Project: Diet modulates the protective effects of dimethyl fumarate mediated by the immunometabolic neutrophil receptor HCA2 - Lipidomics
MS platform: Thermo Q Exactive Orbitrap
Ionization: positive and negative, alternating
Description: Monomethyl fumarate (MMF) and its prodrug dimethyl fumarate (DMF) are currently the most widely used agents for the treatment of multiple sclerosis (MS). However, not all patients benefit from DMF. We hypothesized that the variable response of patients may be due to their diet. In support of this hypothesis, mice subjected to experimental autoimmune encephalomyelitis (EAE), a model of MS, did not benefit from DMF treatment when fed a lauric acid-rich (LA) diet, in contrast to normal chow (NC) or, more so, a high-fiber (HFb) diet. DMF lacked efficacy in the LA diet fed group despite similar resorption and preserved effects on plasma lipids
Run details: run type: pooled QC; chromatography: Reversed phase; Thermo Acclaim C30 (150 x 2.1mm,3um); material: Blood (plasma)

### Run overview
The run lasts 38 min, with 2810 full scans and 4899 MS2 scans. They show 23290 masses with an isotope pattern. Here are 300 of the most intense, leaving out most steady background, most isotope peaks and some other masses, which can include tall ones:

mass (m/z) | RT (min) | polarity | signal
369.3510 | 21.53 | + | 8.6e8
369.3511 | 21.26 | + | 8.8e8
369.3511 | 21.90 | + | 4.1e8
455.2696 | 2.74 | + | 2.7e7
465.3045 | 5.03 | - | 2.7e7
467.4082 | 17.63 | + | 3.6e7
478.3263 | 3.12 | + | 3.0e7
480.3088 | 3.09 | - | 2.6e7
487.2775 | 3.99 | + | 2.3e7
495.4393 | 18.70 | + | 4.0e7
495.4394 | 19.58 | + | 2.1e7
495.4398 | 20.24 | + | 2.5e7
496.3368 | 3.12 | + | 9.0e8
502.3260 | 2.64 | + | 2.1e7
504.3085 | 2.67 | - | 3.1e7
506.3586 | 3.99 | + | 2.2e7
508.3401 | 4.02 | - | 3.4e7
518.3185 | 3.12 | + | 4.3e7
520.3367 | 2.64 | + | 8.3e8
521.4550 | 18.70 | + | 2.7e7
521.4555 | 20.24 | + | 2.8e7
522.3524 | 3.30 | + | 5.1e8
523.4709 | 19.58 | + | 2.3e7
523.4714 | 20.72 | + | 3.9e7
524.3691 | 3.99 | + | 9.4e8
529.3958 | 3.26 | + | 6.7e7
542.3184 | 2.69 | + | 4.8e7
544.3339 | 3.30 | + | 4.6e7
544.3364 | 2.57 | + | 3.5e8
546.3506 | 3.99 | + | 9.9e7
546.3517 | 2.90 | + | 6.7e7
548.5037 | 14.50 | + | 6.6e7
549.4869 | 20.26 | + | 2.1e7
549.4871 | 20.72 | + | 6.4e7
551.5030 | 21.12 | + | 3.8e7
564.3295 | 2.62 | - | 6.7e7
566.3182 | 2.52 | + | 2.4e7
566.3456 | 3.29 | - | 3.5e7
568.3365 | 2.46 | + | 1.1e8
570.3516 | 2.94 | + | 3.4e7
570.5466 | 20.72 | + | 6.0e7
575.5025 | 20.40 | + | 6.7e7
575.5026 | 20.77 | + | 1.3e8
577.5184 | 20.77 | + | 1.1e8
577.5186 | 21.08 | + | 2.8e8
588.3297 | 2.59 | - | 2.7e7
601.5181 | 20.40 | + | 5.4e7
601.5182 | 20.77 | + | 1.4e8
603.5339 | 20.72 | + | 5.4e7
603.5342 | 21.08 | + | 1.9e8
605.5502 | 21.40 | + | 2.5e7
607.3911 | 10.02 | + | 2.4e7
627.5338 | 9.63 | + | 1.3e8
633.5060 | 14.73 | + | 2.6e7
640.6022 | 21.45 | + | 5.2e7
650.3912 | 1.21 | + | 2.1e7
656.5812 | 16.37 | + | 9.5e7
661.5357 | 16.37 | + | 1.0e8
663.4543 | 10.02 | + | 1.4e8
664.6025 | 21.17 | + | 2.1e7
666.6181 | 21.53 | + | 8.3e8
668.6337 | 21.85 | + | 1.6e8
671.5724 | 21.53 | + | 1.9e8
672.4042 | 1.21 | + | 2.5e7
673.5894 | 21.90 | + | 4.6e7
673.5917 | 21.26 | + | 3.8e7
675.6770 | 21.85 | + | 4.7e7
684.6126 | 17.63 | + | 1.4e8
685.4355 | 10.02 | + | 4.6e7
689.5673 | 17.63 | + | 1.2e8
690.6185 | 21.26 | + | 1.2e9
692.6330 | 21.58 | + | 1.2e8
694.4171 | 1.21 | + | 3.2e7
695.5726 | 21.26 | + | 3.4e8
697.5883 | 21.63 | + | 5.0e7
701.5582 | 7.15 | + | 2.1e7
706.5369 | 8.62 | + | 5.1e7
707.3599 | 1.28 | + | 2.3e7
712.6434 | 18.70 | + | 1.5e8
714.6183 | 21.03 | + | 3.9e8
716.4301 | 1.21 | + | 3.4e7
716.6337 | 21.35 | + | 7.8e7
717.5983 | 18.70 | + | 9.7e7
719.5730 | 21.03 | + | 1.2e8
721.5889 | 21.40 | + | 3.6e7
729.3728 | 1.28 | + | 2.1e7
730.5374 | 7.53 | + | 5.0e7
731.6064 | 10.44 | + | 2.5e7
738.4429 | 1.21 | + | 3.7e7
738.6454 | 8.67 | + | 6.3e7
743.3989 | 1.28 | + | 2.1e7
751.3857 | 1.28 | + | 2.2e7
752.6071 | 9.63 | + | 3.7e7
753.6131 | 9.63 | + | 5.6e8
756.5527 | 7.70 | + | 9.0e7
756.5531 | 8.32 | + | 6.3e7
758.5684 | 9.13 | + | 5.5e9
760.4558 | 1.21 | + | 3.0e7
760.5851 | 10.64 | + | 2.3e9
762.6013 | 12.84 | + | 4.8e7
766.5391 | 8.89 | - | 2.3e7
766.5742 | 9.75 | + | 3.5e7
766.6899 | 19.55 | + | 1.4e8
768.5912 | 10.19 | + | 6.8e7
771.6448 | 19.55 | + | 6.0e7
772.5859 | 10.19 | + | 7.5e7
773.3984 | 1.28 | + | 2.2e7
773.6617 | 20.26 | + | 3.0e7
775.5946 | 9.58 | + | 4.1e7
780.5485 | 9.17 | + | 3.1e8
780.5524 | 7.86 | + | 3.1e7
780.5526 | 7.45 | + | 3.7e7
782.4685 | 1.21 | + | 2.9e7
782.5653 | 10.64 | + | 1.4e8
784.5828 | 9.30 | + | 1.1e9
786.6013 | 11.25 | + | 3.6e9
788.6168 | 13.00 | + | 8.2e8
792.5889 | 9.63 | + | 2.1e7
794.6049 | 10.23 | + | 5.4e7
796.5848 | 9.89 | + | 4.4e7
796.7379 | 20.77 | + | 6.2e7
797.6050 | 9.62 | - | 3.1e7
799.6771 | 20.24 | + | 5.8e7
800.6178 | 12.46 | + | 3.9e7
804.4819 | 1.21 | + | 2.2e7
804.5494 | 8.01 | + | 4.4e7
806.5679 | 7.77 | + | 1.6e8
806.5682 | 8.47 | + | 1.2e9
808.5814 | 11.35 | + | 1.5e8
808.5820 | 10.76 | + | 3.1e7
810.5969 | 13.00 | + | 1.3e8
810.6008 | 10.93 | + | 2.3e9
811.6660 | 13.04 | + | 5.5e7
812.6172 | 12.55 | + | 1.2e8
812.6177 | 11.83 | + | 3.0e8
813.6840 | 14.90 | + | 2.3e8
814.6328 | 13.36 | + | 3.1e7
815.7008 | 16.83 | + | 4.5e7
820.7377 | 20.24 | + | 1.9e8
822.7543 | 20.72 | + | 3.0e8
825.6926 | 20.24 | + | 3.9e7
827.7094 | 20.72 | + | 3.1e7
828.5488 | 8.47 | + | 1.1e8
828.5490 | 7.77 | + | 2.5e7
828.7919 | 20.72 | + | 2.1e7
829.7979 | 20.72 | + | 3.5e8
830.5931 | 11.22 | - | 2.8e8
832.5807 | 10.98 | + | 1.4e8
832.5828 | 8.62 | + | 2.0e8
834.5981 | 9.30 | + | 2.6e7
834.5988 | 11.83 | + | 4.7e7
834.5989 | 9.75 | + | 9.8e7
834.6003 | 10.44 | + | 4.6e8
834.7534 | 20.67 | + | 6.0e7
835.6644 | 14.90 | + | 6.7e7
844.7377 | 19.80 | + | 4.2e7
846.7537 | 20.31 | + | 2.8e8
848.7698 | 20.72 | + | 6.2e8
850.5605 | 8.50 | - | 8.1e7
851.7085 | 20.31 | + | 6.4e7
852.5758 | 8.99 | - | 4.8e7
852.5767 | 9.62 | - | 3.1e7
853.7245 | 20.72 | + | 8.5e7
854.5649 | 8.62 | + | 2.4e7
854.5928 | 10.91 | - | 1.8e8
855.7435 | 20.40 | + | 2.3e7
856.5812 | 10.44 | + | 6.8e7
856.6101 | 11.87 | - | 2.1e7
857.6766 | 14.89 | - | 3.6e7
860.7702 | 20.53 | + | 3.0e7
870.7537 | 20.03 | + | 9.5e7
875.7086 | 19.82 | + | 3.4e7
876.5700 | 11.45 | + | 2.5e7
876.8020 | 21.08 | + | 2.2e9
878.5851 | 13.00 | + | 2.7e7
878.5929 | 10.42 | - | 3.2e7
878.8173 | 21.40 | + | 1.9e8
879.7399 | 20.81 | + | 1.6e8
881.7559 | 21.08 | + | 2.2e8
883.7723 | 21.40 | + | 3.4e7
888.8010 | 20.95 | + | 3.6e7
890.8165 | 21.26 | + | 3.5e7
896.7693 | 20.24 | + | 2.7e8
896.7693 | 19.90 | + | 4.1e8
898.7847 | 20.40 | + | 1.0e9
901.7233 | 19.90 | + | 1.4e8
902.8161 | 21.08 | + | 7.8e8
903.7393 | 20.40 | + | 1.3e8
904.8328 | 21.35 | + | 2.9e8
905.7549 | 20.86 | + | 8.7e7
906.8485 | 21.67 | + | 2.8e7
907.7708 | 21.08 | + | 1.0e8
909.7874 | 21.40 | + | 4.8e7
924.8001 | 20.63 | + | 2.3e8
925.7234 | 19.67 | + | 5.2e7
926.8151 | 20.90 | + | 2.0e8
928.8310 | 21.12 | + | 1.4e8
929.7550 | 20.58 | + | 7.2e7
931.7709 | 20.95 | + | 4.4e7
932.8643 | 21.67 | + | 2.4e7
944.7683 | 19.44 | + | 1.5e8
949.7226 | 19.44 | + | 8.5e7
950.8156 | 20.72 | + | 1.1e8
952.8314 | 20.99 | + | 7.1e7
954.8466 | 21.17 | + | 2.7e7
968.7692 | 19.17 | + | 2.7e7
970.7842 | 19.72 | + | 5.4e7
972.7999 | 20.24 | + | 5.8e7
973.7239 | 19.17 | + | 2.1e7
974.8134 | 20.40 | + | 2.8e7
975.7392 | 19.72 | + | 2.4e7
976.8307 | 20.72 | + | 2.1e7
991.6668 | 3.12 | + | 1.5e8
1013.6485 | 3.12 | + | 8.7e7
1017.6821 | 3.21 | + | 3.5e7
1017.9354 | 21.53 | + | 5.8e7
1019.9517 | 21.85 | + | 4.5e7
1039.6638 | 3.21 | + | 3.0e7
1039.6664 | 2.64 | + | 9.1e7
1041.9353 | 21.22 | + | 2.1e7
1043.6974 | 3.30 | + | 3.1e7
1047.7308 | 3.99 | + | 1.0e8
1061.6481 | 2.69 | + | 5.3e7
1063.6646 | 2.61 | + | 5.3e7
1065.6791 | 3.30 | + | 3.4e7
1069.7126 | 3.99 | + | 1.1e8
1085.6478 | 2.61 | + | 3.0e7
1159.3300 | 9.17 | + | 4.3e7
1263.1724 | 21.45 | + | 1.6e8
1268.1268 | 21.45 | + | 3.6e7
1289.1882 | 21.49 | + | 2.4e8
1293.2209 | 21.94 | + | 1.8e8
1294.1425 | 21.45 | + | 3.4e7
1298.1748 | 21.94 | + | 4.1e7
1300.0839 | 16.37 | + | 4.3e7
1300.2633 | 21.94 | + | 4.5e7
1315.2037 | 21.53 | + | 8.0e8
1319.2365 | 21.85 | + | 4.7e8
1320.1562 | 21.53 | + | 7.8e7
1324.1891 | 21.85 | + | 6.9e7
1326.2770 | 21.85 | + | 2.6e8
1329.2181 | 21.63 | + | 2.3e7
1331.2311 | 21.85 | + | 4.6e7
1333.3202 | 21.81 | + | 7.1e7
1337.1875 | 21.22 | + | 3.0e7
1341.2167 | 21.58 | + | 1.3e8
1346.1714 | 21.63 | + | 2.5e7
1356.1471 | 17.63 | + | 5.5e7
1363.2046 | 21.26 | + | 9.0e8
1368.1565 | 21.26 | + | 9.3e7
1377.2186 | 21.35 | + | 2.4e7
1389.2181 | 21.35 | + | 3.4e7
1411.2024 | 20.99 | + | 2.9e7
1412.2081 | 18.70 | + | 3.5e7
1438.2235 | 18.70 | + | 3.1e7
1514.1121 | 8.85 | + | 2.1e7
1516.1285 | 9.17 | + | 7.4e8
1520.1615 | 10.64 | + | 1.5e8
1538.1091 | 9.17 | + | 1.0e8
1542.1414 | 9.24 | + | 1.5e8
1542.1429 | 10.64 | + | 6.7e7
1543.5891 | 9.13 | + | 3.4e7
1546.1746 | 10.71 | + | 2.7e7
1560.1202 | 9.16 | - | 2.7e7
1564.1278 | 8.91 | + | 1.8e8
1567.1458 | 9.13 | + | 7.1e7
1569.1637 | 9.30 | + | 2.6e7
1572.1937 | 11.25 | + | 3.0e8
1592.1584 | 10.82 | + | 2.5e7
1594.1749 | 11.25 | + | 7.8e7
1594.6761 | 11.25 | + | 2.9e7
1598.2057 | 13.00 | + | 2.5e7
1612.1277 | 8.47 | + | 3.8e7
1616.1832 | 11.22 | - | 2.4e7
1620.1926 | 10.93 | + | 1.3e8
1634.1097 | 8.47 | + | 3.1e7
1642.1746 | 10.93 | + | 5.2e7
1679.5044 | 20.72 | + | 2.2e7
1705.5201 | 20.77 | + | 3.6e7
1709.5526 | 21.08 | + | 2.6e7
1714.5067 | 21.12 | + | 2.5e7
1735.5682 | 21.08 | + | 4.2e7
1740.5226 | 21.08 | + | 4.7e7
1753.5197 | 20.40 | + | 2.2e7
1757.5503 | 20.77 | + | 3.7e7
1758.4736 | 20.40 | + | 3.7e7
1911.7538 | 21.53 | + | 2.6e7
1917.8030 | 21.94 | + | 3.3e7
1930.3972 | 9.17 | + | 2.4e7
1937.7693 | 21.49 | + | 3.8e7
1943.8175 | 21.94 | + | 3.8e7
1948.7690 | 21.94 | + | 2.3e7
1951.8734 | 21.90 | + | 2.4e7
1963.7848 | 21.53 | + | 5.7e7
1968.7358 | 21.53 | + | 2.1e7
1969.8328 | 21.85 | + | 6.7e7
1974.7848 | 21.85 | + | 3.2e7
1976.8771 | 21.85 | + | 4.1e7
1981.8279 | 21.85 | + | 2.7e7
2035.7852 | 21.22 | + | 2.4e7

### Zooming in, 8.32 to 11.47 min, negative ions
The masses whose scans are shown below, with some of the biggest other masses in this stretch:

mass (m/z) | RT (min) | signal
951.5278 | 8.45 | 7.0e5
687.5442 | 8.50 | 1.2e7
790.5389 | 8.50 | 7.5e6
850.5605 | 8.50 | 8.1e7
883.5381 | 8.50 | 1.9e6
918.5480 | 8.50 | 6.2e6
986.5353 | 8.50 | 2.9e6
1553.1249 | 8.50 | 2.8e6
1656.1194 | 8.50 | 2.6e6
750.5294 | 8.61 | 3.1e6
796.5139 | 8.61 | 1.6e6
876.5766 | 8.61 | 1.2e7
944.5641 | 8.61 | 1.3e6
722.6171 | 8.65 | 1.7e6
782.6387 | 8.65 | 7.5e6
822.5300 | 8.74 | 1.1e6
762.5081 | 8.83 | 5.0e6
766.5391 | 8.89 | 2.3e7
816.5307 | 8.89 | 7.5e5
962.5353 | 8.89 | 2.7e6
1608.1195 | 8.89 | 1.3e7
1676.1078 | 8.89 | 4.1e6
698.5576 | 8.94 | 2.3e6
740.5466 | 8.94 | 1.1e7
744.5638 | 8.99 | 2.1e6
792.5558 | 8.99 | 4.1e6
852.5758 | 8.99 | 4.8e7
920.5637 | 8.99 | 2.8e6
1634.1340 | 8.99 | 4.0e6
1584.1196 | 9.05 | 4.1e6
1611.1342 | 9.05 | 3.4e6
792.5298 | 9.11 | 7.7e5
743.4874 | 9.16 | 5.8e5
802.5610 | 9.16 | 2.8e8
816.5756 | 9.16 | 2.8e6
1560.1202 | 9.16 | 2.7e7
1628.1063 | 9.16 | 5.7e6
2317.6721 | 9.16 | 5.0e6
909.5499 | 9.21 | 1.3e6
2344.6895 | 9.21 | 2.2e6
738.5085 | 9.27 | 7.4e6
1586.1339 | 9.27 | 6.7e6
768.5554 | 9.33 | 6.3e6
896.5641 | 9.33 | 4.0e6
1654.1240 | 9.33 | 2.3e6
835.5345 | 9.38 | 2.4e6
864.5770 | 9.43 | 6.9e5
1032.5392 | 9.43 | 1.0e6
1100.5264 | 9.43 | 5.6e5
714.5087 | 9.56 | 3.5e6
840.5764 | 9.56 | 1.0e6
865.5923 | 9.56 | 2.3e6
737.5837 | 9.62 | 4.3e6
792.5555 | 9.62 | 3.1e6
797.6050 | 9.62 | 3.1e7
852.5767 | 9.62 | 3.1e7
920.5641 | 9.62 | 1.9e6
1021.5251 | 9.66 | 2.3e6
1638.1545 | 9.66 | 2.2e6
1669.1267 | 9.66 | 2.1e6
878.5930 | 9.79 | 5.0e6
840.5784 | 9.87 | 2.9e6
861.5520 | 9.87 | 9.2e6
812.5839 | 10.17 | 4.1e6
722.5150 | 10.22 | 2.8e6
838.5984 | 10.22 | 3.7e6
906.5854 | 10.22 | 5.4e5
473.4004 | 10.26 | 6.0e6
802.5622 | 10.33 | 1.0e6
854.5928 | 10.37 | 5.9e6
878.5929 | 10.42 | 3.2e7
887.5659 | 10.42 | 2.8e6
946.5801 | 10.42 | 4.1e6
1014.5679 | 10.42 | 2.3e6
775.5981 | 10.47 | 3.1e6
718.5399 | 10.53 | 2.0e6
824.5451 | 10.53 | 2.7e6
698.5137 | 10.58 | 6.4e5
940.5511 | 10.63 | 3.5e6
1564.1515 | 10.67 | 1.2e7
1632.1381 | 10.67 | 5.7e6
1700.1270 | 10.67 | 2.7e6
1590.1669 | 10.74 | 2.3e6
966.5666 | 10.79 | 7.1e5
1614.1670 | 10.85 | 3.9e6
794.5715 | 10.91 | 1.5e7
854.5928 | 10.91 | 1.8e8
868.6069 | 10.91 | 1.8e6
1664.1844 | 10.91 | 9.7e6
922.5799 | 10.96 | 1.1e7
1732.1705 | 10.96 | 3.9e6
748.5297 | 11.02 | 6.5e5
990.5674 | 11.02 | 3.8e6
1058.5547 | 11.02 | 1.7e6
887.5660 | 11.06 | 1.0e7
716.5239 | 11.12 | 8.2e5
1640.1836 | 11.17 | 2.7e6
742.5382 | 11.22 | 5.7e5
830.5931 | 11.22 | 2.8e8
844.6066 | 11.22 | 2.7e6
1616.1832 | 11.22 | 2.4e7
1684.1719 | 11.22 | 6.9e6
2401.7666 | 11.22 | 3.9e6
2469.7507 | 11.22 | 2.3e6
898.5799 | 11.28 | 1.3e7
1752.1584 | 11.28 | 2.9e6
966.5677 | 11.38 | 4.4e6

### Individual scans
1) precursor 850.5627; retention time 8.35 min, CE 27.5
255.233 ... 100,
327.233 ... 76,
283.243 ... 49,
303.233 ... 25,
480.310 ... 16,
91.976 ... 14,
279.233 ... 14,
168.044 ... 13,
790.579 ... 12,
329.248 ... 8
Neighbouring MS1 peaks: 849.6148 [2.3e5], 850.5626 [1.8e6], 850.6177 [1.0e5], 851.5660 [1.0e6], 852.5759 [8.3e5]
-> Likely the lipid PC 38:6 (C46H80NO8P, [M+HCOO]-). A better scan would help confirm this.
Fragment ions:
329.248 C22H33O2-
303.233 C20H31O2-
283.243 C21H31-
279.233 C18H31O2-
255.233 C16H31O2-
168.044 C4H11NO4P-

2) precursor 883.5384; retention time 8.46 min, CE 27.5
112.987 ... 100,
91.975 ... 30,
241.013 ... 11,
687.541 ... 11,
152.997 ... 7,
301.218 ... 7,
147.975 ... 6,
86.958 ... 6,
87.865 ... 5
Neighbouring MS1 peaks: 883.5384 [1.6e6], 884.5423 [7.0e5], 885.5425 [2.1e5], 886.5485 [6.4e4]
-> Composition C47H80O13P-; not identified further. A better scan would help confirm this.

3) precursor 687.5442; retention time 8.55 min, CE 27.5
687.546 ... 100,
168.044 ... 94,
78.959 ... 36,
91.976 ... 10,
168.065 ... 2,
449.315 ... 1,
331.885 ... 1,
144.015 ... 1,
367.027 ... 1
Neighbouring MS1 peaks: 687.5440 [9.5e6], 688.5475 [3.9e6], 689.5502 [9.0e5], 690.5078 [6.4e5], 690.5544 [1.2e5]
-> Likely formula C38H77N2O6P ([M-H]-, ion C38H76N2O6P-).
Chance of each structure for C38H77N2O6P [M-H]-:
CCCCCCCCCCCCCC=CC(O)C(COP(=O)(O)OCCN(C)C)NC(=O)CCCCCCCCCCCCCCC: 21%
none of these: 79%
Fragment ions:
687.546 C38H76N2O6P- (precursor)
168.044 C4H11NO4P-
78.959 O3P-

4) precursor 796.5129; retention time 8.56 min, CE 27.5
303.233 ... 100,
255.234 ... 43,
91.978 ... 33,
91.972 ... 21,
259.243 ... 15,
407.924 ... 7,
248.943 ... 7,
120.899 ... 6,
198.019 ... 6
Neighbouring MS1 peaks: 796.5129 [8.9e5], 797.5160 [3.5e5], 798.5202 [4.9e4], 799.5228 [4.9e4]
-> Likely formula C43H76NO10P ([M-H]-, ion C43H75NO10P-).
Fragment ions:
303.233 C20H31O2-
259.243 C19H31-
255.234 C16H31O2-

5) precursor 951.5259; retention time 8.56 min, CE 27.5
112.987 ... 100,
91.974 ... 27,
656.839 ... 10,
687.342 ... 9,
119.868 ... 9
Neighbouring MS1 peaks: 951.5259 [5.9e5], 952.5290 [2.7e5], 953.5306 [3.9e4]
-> A weak lead: PI 38:5, C47H81O13P, [M-H+HCOONa]-. This ion alone may not settle the call.
Fragment ions:
112.987 C2H2NaO4-

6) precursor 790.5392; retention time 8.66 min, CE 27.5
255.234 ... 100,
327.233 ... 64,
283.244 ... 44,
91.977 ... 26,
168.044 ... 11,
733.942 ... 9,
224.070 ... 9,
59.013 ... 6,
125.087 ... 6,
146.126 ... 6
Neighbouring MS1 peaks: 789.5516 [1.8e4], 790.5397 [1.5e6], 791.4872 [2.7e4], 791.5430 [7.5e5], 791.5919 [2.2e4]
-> Likely formula C45H78NO8P ([M-H]-, ion C45H77NO8P-).
Chance of each structure for C45H78NO8P [M-H]-:
PE-NMe2(16:0/22:6(4Z,7Z,10Z,13Z,16Z,19Z)), CCC=CCC=CCC=CCC=CCC=CCC=CCCC(=O)OC(COC(=O)CCCCCCCCCCCCCCC)COP(=O)(O)OCCN(C)C: 22%
PE-NMe2(22:6(4Z,7Z,10Z,13Z,16Z,19Z)/16:0), CCC=CCC=CCC=CCC=CCC=CCC=CCCC(=O)OCC(COP(=O)(O)OCCN(C)C)OC(=O)CCCCCCCCCCCCCCC: 17%
none of these: 61%
Fragment ions:
283.244 C21H31-
255.234 C16H31O2-
224.070 C7H15NO5P-
168.044 C4H11NO4P-
59.013 C2H3O2-

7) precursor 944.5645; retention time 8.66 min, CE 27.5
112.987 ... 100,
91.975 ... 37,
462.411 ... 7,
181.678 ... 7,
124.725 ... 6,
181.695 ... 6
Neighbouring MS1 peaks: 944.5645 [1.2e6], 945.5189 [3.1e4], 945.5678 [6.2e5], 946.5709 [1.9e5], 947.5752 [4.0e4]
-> Composition C50H84NNaO12P-; not identified further. This ion alone may not settle the call.

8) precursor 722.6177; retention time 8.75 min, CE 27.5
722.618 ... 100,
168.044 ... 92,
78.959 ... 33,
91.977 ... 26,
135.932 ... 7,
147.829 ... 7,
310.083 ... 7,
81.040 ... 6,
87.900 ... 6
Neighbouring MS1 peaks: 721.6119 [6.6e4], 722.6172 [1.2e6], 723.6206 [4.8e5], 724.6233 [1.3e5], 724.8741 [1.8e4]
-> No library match. Candidate ion formulas, none certain: C39H85N3O6P- 0.13.

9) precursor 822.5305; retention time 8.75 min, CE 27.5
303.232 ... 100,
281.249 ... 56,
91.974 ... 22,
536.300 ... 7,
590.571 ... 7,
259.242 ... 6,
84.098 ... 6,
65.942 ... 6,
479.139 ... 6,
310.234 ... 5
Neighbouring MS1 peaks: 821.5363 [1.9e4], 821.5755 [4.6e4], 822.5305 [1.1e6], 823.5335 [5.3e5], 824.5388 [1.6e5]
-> Likely the lipid PS 39:5 (C45H78NO10P, [M-H]-).
Fragment ions:
590.571 C42H72N-
536.300 C25H47NO9P-
303.232 C20H31O2-
281.249 C18H33O2-

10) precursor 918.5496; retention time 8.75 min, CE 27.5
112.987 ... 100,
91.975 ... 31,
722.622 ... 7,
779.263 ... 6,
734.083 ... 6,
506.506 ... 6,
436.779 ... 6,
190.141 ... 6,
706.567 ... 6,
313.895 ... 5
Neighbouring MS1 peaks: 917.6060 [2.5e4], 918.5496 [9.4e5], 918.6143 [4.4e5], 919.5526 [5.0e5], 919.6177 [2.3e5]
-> This mass peaks at the same time as that of scan 1, and the two masses fit one molecule, C46H80NO8P, as [M+HCOO]- there and [M+HCOO+HCOONa]- here. The ion is then C48H82NNaO12P-.
Fragment ions:
112.987 C2H2NaO4-

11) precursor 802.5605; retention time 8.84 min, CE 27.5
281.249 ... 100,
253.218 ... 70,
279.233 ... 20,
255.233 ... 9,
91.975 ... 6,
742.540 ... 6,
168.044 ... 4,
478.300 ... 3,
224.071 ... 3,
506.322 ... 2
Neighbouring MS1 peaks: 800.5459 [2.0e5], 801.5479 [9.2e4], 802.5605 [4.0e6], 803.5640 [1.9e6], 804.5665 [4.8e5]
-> Lipid: PC 16:1_18:1 (C42H80NO8P, [M+HCOO]-).
Fragment ions:
742.540 C41H77NO8P- loss of C2H4O2
281.249 C18H33O2-
279.233 C18H31O2-
255.233 C16H31O2-
253.218 C16H29O2-
168.044 C4H11NO4P-

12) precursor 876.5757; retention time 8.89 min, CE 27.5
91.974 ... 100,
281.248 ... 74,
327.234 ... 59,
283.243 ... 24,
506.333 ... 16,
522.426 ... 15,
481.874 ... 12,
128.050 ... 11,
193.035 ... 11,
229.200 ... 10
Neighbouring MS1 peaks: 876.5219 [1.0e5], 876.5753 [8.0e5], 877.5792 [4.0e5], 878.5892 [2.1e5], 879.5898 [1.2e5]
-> Composition C49H83NO10P-; not identified further.
Fragment ions:
283.243 C21H31-
281.248 C18H33O2-
193.035 C6H9O7-
128.050 C9H6N-

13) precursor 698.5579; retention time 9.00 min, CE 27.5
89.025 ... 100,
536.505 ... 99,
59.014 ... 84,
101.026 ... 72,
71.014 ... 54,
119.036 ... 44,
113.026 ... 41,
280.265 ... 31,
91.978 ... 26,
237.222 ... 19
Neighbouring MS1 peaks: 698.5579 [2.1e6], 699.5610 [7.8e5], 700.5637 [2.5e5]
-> [M-H]- of HexCer 34:1;O2, C40H77NO8.
Fragment ions:
536.505 C34H66NO3- loss of C6H10O5
280.265 C18H34NO-
237.222 C16H29O-
119.036 C4H7O4-
113.026 C5H5O3-
101.026 C4H5O3-
89.025 C3H5O3-
71.014 C3H3O2-
59.014 C2H3O2-

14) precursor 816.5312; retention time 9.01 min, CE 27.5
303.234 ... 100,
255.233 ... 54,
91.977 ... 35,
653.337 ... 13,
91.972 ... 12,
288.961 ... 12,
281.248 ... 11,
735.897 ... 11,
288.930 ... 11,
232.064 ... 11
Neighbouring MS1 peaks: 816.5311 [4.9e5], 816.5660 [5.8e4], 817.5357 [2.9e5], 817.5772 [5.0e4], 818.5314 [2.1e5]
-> Likely the lipid PC 36:4 (C44H80NO8P, [M+Cl]-). A better scan would help confirm this.
Fragment ions:
303.234 C20H31O2-
281.248 C18H33O2-
255.233 C16H31O2-
232.064 C12H10NO4-

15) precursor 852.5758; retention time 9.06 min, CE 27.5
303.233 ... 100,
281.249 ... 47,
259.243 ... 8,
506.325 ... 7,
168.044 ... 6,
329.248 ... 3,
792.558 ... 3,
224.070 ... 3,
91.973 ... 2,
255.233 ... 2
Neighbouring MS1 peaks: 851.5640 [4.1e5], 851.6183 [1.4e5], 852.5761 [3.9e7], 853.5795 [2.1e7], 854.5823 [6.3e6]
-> PC 18:1_20:4, C46H82NO8P, [M+HCOO]-; phosphatidylcholine by its class-specific fragments.
Fragment ions:
506.325 C25H49NO7P-
303.233 C20H31O2-
281.249 C18H33O2-
259.243 C19H31-
168.044 C4H11NO4P-

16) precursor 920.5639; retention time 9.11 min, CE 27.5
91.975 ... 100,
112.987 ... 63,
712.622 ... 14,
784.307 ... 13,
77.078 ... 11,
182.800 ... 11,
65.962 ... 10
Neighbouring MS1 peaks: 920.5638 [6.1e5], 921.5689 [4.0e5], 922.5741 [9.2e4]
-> Appears at about the same time as scan 15, and together they fit one molecule, C46H82NO8P, as [M+HCOO]- there and [M+HCOO+HCOONa]- here. That would make the ion C48H84NNaO12P-.
Fragment ions:
112.987 C2H2NaO4-

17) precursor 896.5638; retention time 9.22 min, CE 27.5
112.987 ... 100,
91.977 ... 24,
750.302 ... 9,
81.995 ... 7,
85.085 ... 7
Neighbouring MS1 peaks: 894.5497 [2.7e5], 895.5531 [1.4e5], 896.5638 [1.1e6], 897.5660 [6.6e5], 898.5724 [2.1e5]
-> Composition C46H84NNaO12P-; not identified further. This ion alone may not settle the call.
Fragment ions:
112.987 C2H2NaO4-
81.995 C3NO2-

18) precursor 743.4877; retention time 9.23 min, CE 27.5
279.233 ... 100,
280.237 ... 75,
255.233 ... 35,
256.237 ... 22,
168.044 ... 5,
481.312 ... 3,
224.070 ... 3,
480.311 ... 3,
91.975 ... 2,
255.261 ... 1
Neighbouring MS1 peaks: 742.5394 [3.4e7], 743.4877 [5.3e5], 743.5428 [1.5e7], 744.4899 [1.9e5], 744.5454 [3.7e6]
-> Likely formula C40H73O10P ([M-H]-, ion C40H72O10P-).
Fragment ions:
279.233 C18H31O2-
255.233 C16H31O2-

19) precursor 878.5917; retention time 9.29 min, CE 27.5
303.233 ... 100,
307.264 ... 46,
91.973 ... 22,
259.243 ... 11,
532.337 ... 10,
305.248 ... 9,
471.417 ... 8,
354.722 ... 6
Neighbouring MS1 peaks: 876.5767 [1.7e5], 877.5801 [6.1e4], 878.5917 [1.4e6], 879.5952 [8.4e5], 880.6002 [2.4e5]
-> Composition C49H85NO10P-; not identified further.
Fragment ions:
307.264 C20H35O2-
305.248 C20H33O2-
303.233 C20H31O2-
259.243 C19H31-

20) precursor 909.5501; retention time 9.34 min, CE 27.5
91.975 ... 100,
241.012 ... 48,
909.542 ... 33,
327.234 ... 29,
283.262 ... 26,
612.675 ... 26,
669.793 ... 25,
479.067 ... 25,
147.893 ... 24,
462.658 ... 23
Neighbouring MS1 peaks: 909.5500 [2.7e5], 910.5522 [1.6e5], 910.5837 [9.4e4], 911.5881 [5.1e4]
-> Likely the lipid PI 40:6 (C49H83O13P, [M-H]-).
Fragment ions:
241.012 C6H10O8P-

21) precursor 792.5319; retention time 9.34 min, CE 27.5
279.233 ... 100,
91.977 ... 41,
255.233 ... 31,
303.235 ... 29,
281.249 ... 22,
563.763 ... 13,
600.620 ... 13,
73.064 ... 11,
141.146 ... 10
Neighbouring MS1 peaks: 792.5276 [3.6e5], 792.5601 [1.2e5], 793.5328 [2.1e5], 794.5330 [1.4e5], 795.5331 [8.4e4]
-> This mass peaks at the same time as that of scan 11, and the two masses fit one molecule, C42H80NO8P, as [M+HCOO]- there and [M+Cl]- here. A weak lead: PC 34:2, C42H80NO8P, [M+Cl]-.
Fragment ions:
303.235 C20H31O2-
281.249 C18H33O2-
279.233 C18H31O2-
255.233 C16H31O2-

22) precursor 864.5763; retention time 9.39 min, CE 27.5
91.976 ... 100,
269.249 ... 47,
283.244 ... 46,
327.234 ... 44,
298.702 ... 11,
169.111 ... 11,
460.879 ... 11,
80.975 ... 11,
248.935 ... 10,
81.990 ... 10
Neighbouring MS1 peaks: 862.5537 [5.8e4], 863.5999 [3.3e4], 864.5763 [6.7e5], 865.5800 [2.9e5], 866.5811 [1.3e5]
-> Tentative composition C48H83NO10P-.
Fragment ions:
283.244 C21H31-
269.249 C17H33O2-
80.975 H2O3P-

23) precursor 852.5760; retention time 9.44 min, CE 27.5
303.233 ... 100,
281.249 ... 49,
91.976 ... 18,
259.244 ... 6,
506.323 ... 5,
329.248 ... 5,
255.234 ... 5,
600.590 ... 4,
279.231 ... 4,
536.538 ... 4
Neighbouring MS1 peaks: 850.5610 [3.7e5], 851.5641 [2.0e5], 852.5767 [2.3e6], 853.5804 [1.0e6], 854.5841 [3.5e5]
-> [M+HCOO]- of PC 38:5, C46H82NO8P.
Fragment ions:
329.248 C22H33O2-
303.233 C20H31O2-
281.249 C18H33O2-
259.244 C19H31-
255.234 C16H31O2-

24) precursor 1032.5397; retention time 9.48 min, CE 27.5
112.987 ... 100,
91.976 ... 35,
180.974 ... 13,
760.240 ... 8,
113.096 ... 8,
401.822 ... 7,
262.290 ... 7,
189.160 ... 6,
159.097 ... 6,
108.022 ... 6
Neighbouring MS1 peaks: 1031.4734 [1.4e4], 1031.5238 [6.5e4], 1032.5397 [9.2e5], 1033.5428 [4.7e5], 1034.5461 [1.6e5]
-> Tentative composition C50H82NO21-. A better scan would help confirm this.

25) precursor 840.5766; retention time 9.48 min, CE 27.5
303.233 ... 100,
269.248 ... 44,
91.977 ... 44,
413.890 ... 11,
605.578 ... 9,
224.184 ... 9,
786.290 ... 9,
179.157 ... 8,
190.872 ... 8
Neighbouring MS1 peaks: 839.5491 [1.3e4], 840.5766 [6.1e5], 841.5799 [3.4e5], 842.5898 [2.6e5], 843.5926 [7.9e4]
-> Likely formula C45H82NO8P ([M+HCOO]-, ion C46H83NO10P-). Likely class: Glycerophospholipids.
Fragment ions:
303.233 C20H31O2-
269.248 C17H33O2-

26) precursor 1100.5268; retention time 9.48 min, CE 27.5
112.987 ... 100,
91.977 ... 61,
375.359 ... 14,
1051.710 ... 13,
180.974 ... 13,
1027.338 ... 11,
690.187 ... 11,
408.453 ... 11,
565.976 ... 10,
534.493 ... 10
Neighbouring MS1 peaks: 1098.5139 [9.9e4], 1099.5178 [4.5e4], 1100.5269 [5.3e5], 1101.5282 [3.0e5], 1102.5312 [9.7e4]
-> Tentative composition C51H83NNaO23-. This ion alone may not settle the call.

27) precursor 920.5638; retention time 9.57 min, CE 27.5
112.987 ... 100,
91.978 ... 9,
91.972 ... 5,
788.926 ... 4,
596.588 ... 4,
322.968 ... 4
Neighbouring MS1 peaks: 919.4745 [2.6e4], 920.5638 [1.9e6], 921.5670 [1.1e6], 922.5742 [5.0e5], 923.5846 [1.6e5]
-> Comes out with scan 23, and together they fit one molecule, C46H82NO8P, as [M+HCOO]- there and [M+HCOO+HCOONa]- here. That would make the ion C48H84NNaO12P-.
Fragment ions:
112.987 C2H2NaO4-

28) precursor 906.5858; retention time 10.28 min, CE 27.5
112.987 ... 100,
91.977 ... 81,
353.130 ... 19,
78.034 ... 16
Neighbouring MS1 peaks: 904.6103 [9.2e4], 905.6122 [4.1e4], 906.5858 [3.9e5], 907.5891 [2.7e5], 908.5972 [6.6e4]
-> Composition C48H86NNaO11P-; not identified further. This ion alone may not settle the call.
Fragment ions:
112.987 C2H2NaO4-

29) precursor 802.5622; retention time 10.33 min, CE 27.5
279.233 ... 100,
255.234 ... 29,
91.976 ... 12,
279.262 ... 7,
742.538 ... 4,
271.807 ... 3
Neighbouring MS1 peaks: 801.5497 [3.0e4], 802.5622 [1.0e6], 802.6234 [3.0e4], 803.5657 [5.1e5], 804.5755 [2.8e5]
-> Lipid: PC 16:0_18:2 (C42H80NO8P, [M+HCOO]-). Chain lengths come from the fragments; sn-positions and double-bond positions are open.
Fragment ions:
742.538 C41H77NO8P- loss of C2H4O2
279.233 C18H31O2-
255.234 C16H31O2-

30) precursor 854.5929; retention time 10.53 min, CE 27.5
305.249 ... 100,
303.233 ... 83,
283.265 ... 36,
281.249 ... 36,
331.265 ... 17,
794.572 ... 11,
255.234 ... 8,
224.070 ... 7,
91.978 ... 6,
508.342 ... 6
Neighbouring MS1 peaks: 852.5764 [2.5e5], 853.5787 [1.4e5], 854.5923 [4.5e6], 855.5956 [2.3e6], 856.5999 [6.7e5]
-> Level 3: PC 38:4 | C46H84NO8P | [M+HCOO]-.
Fragment ions:
794.572 C45H81NO8P- loss of C2H4O2
508.342 C25H51NO7P-
331.265 C22H35O2-
305.249 C20H33O2-
303.233 C20H31O2-
283.265 C18H35O2-
281.249 C18H33O2-
255.234 C16H31O2-
224.070 C7H15NO5P-

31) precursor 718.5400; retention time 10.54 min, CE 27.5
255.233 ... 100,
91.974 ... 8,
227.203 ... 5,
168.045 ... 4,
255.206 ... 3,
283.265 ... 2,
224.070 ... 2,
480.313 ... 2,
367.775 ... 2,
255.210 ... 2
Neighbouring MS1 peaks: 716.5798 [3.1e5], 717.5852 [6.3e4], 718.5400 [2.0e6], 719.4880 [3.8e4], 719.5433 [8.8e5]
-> Likely the lipid PE 34:0 (C39H78NO8P, [M-H]-).
Fragment ions:
255.233 C16H31O2-
227.203 C14H27O2-

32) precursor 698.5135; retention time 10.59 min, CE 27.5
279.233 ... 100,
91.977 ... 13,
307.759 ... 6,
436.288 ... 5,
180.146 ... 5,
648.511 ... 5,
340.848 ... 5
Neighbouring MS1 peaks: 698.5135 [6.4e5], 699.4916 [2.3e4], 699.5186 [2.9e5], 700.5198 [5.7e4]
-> Likely formula C39H74NO7P ([M-H]-, ion C39H73NO7P-). Likely class: Glycerophospholipids.
Fragment ions:
436.288 C21H43NO6P-
279.233 C18H31O2-

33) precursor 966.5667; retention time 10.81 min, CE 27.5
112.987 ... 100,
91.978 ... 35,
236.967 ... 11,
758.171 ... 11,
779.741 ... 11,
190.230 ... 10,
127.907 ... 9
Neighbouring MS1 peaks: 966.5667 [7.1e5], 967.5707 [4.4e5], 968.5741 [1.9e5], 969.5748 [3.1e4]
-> Tentative composition C49H84F3NO12P-. This ion alone may not settle the call.
Fragment ions:
112.987 C2F3O2-

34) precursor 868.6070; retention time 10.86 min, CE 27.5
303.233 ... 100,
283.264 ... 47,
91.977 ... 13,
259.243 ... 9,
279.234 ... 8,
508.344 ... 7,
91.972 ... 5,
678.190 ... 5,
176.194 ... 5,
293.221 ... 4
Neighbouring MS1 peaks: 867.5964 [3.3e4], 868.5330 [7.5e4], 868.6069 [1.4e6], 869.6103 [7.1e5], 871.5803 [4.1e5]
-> Likely formula C47H86NO8P ([M+HCOO]-, ion C48H87NO10P-). Likely class: Glycerophospholipids.
Fragment ions:
508.344 C25H51NO7P-
303.233 C20H31O2-
283.264 C18H35O2-
279.234 C18H31O2-
259.243 C19H31-

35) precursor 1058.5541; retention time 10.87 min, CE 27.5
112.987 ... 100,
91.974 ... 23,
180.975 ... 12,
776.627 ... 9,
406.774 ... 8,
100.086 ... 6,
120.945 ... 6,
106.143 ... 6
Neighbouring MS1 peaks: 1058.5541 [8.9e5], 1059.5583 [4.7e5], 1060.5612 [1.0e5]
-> Tentative composition C50H72N15O11-.

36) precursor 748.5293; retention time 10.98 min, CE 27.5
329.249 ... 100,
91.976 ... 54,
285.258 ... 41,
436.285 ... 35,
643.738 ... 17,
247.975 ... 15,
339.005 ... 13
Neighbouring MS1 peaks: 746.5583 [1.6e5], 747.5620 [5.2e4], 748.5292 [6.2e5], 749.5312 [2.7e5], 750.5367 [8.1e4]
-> Likely formula C43H76NO7P ([M-H]-, ion C43H75NO7P-). Likely class: Glycerophospholipids.
Fragment ions:
436.285 C21H43NO6P-
329.249 C22H33O2-
285.258 C21H33-

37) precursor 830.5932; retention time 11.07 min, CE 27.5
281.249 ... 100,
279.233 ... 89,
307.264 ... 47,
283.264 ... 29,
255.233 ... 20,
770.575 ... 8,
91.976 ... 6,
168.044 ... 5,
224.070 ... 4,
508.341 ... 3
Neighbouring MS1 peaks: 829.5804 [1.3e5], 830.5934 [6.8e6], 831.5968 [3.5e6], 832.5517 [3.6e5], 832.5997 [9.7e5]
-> The fragments point to phosphatidylcholine: PC 18:1_18:1, C44H84NO8P, [M+HCOO]-.
Fragment ions:
770.575 C43H81NO8P- loss of C2H4O2
307.264 C20H35O2-
283.264 C18H35O2-
281.249 C18H33O2-
279.233 C18H31O2-
255.233 C16H31O2-
168.044 C4H11NO4P-

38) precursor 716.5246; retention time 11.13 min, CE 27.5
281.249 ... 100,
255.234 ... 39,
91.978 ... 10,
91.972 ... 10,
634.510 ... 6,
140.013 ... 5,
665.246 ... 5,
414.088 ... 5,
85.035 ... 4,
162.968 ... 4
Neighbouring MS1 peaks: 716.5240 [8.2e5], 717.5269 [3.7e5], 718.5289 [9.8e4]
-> The fragments point to phosphatidylethanolamine: PE 16:0_18:1, C39H76NO8P, [M-H]-.
Fragment ions:
281.249 C18H33O2-
255.234 C16H31O2-

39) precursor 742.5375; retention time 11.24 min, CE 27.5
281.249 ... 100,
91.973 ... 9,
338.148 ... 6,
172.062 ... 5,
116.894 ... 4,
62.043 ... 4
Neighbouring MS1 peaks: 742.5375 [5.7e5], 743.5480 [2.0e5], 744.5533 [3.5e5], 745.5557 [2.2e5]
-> Likely formula C41H78NO8P ([M-H]-, ion C41H77NO8P-).
Fragment ions:
281.249 C18H33O2-
172.062 C7H10NO4-

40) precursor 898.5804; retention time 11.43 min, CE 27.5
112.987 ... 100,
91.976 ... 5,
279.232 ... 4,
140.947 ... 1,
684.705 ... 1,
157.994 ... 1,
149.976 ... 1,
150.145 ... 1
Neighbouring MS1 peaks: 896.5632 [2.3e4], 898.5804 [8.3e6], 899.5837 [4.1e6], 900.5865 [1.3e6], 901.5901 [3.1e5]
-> This mass peaks at the same time as that of scan 37, and the two masses fit one molecule, C44H84NO8P, as [M+HCOO]- there and [M+HCOO+HCOONa]- here. That would make the ion C46H86NNaO12P-.

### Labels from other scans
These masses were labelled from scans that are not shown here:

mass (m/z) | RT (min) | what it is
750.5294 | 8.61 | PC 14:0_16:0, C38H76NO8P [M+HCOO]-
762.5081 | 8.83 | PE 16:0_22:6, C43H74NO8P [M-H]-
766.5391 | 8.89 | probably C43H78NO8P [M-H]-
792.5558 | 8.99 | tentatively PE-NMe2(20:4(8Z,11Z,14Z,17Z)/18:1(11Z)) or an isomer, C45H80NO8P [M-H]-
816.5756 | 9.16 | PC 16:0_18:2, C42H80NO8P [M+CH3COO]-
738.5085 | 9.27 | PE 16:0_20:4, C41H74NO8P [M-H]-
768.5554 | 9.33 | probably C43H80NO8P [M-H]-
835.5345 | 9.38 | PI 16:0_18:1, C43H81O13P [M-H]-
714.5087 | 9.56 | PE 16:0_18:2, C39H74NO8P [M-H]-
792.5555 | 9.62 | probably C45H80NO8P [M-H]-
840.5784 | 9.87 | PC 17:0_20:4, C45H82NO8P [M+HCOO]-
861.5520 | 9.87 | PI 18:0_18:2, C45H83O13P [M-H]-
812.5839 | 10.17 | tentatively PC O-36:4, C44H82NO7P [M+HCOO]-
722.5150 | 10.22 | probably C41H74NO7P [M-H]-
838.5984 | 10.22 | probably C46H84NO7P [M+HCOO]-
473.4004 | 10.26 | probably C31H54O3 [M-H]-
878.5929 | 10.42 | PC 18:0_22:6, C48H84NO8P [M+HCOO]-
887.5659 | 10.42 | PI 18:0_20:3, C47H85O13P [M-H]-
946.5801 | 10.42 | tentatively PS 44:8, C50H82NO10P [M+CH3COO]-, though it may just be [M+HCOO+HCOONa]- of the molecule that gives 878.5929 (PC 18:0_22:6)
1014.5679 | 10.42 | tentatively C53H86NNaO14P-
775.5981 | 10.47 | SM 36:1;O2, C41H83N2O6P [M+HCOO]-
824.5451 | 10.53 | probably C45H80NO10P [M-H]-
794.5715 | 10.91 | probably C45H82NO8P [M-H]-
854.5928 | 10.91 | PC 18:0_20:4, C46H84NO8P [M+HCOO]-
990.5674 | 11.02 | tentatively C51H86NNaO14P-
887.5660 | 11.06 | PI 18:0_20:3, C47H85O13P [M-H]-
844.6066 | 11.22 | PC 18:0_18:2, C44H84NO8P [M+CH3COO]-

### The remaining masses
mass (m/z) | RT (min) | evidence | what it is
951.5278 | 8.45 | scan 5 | tentatively PI 38:5, C47H81O13P [M-H+HCOONa]-
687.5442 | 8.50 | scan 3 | probably C38H77N2O6P [M-H]-
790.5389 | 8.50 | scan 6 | probably C45H78NO8P [M-H]-
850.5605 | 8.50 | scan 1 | likely PC 38:6, C46H80NO8P [M+HCOO]-
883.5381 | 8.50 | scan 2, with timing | probably [M-H]- of the molecule that gives 951.5278 (tentatively PI 38:5)
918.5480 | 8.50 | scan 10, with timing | probably [M+HCOO+HCOONa]- of the molecule that gives 850.5605 (likely PC 38:6)
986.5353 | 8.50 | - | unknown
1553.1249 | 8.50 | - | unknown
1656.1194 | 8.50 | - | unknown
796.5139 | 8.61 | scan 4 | probably C43H76NO10P [M-H]-
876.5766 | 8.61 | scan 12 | C49H83NO10P-
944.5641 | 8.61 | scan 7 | probably C50H84NNaO12P-
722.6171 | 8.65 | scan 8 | unknown
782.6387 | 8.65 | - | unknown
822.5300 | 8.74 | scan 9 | likely PS 39:5, C45H78NO10P [M-H]-
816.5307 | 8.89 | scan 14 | likely PC 36:4, C44H80NO8P [M+Cl]-
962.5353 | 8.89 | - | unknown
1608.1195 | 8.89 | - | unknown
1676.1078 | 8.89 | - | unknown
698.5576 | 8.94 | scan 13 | HexCer 34:1;O2, C40H77NO8 [M-H]-
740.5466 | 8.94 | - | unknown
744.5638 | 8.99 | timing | probably [M+HCOO]- of the molecule that gives 698.5576 (HexCer 34:1;O2)
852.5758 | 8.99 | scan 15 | PC 18:1_20:4, C46H82NO8P [M+HCOO]-
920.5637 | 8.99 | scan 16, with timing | probably [M+HCOO+HCOONa]- of the molecule that gives 852.5758 (PC 18:1_20:4)
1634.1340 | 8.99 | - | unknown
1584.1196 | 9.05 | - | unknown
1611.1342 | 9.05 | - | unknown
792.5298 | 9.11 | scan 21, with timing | probably [M+Cl]- of the molecule that gives 802.5610 (PC 16:1_18:1)
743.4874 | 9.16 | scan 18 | probably C40H73O10P [M-H]-
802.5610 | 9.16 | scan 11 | PC 16:1_18:1, C42H80NO8P [M+HCOO]-
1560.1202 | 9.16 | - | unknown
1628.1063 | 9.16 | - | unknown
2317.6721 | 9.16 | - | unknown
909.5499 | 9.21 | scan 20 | likely PI 40:6, C49H83O13P [M-H]-
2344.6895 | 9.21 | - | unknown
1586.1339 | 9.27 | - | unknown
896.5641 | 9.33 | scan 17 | probably C46H84NNaO12P-
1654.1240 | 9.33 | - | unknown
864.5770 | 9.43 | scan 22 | tentatively C48H83NO10P-
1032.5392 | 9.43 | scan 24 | tentatively C50H82NO21-
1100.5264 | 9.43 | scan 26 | tentatively C51H83NNaO23-
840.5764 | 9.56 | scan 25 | probably C45H82NO8P [M+HCOO]-
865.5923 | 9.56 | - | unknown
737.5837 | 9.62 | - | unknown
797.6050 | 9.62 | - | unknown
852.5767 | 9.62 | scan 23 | PC 38:5, C46H82NO8P [M+HCOO]-
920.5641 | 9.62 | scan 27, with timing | probably [M+HCOO+HCOONa]- of the molecule that gives 852.5767 (PC 38:5)
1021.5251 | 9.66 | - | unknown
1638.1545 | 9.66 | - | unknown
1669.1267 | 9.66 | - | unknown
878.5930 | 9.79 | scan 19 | C49H85NO10P-
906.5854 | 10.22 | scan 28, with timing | probably [M+HCOO+HCOONa]- of the molecule that gives 838.5984 (C46H84NO7P)
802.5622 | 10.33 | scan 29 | PC 16:0_18:2, C42H80NO8P [M+HCOO]-
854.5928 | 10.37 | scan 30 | PC 38:4, C46H84NO8P [M+HCOO]-
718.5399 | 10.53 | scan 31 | likely PE 34:0, C39H78NO8P [M-H]-
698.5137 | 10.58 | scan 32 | probably C39H74NO7P [M-H]-
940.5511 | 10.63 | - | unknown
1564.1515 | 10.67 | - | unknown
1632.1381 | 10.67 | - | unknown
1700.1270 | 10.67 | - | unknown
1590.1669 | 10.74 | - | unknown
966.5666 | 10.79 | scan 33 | tentatively C49H84F3NO12P-
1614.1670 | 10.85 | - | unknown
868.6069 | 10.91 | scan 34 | probably C47H86NO8P [M+HCOO]-
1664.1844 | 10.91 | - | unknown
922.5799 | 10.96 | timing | probably [M+HCOO+HCOONa]- of the molecule that gives 854.5928 (PC 18:0_20:4)
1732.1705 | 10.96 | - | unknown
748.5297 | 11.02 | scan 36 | probably C43H76NO7P [M-H]-
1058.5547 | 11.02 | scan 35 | tentatively C50H72N15O11-
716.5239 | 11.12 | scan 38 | PE 16:0_18:1, C39H76NO8P [M-H]-
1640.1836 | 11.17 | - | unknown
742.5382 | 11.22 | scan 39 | probably C41H78NO8P [M-H]-
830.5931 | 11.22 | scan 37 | PC 18:1_18:1, C44H84NO8P [M+HCOO]-
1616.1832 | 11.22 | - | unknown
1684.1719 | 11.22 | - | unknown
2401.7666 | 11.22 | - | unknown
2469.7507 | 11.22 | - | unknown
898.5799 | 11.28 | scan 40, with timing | probably [M+HCOO+HCOONa]- of the molecule that gives 830.5931 (PC 18:1_18:1)
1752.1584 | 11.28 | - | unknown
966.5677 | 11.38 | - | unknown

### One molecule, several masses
- At 8.45 min, 2 masses probably come from one molecule, tentatively PI 38:5 (C47H81O13P): 951.5278 [M-H+HCOONa]- and 883.5381 [M-H]-.
- At 8.50 min, 2 masses probably come from one molecule, likely PC 38:6 (C46H80NO8P): 850.5605 [M+HCOO]- and 918.5480 [M+HCOO+HCOONa]-.
- At 8.94 min, 2 masses probably come from one molecule, HexCer 34:1;O2 (C40H77NO8): 698.5576 [M-H]- and 744.5638 [M+HCOO]-.
- At 8.99 min, 2 masses probably come from one molecule, PC 18:1_20:4 (C46H82NO8P): 852.5758 [M+HCOO]- and 920.5637 [M+HCOO+HCOONa]-.
- At 9.16 min, 2 masses probably come from one molecule, PC 16:1_18:1 (C42H80NO8P): 802.5610 [M+HCOO]- and 792.5298 [M+Cl]-.
- At 9.62 min, 2 masses probably come from one molecule, PC 38:5 (C46H82NO8P): 852.5767 [M+HCOO]- and 920.5641 [M+HCOO+HCOONa]-.
- At 10.22 min, 2 masses probably come from one molecule, C46H84NO7P: 838.5984 [M+HCOO]- and 906.5854 [M+HCOO+HCOONa]-.
- At 10.91 min, 2 masses probably come from one molecule, PC 18:0_20:4 (C46H84NO8P): 854.5928 [M+HCOO]- and 922.5799 [M+HCOO+HCOONa]-.
- At 11.22 min, 2 masses probably come from one molecule, PC 18:1_18:1 (C44H84NO8P): 830.5931 [M+HCOO]- and 898.5799 [M+HCOO+HCOONa]-.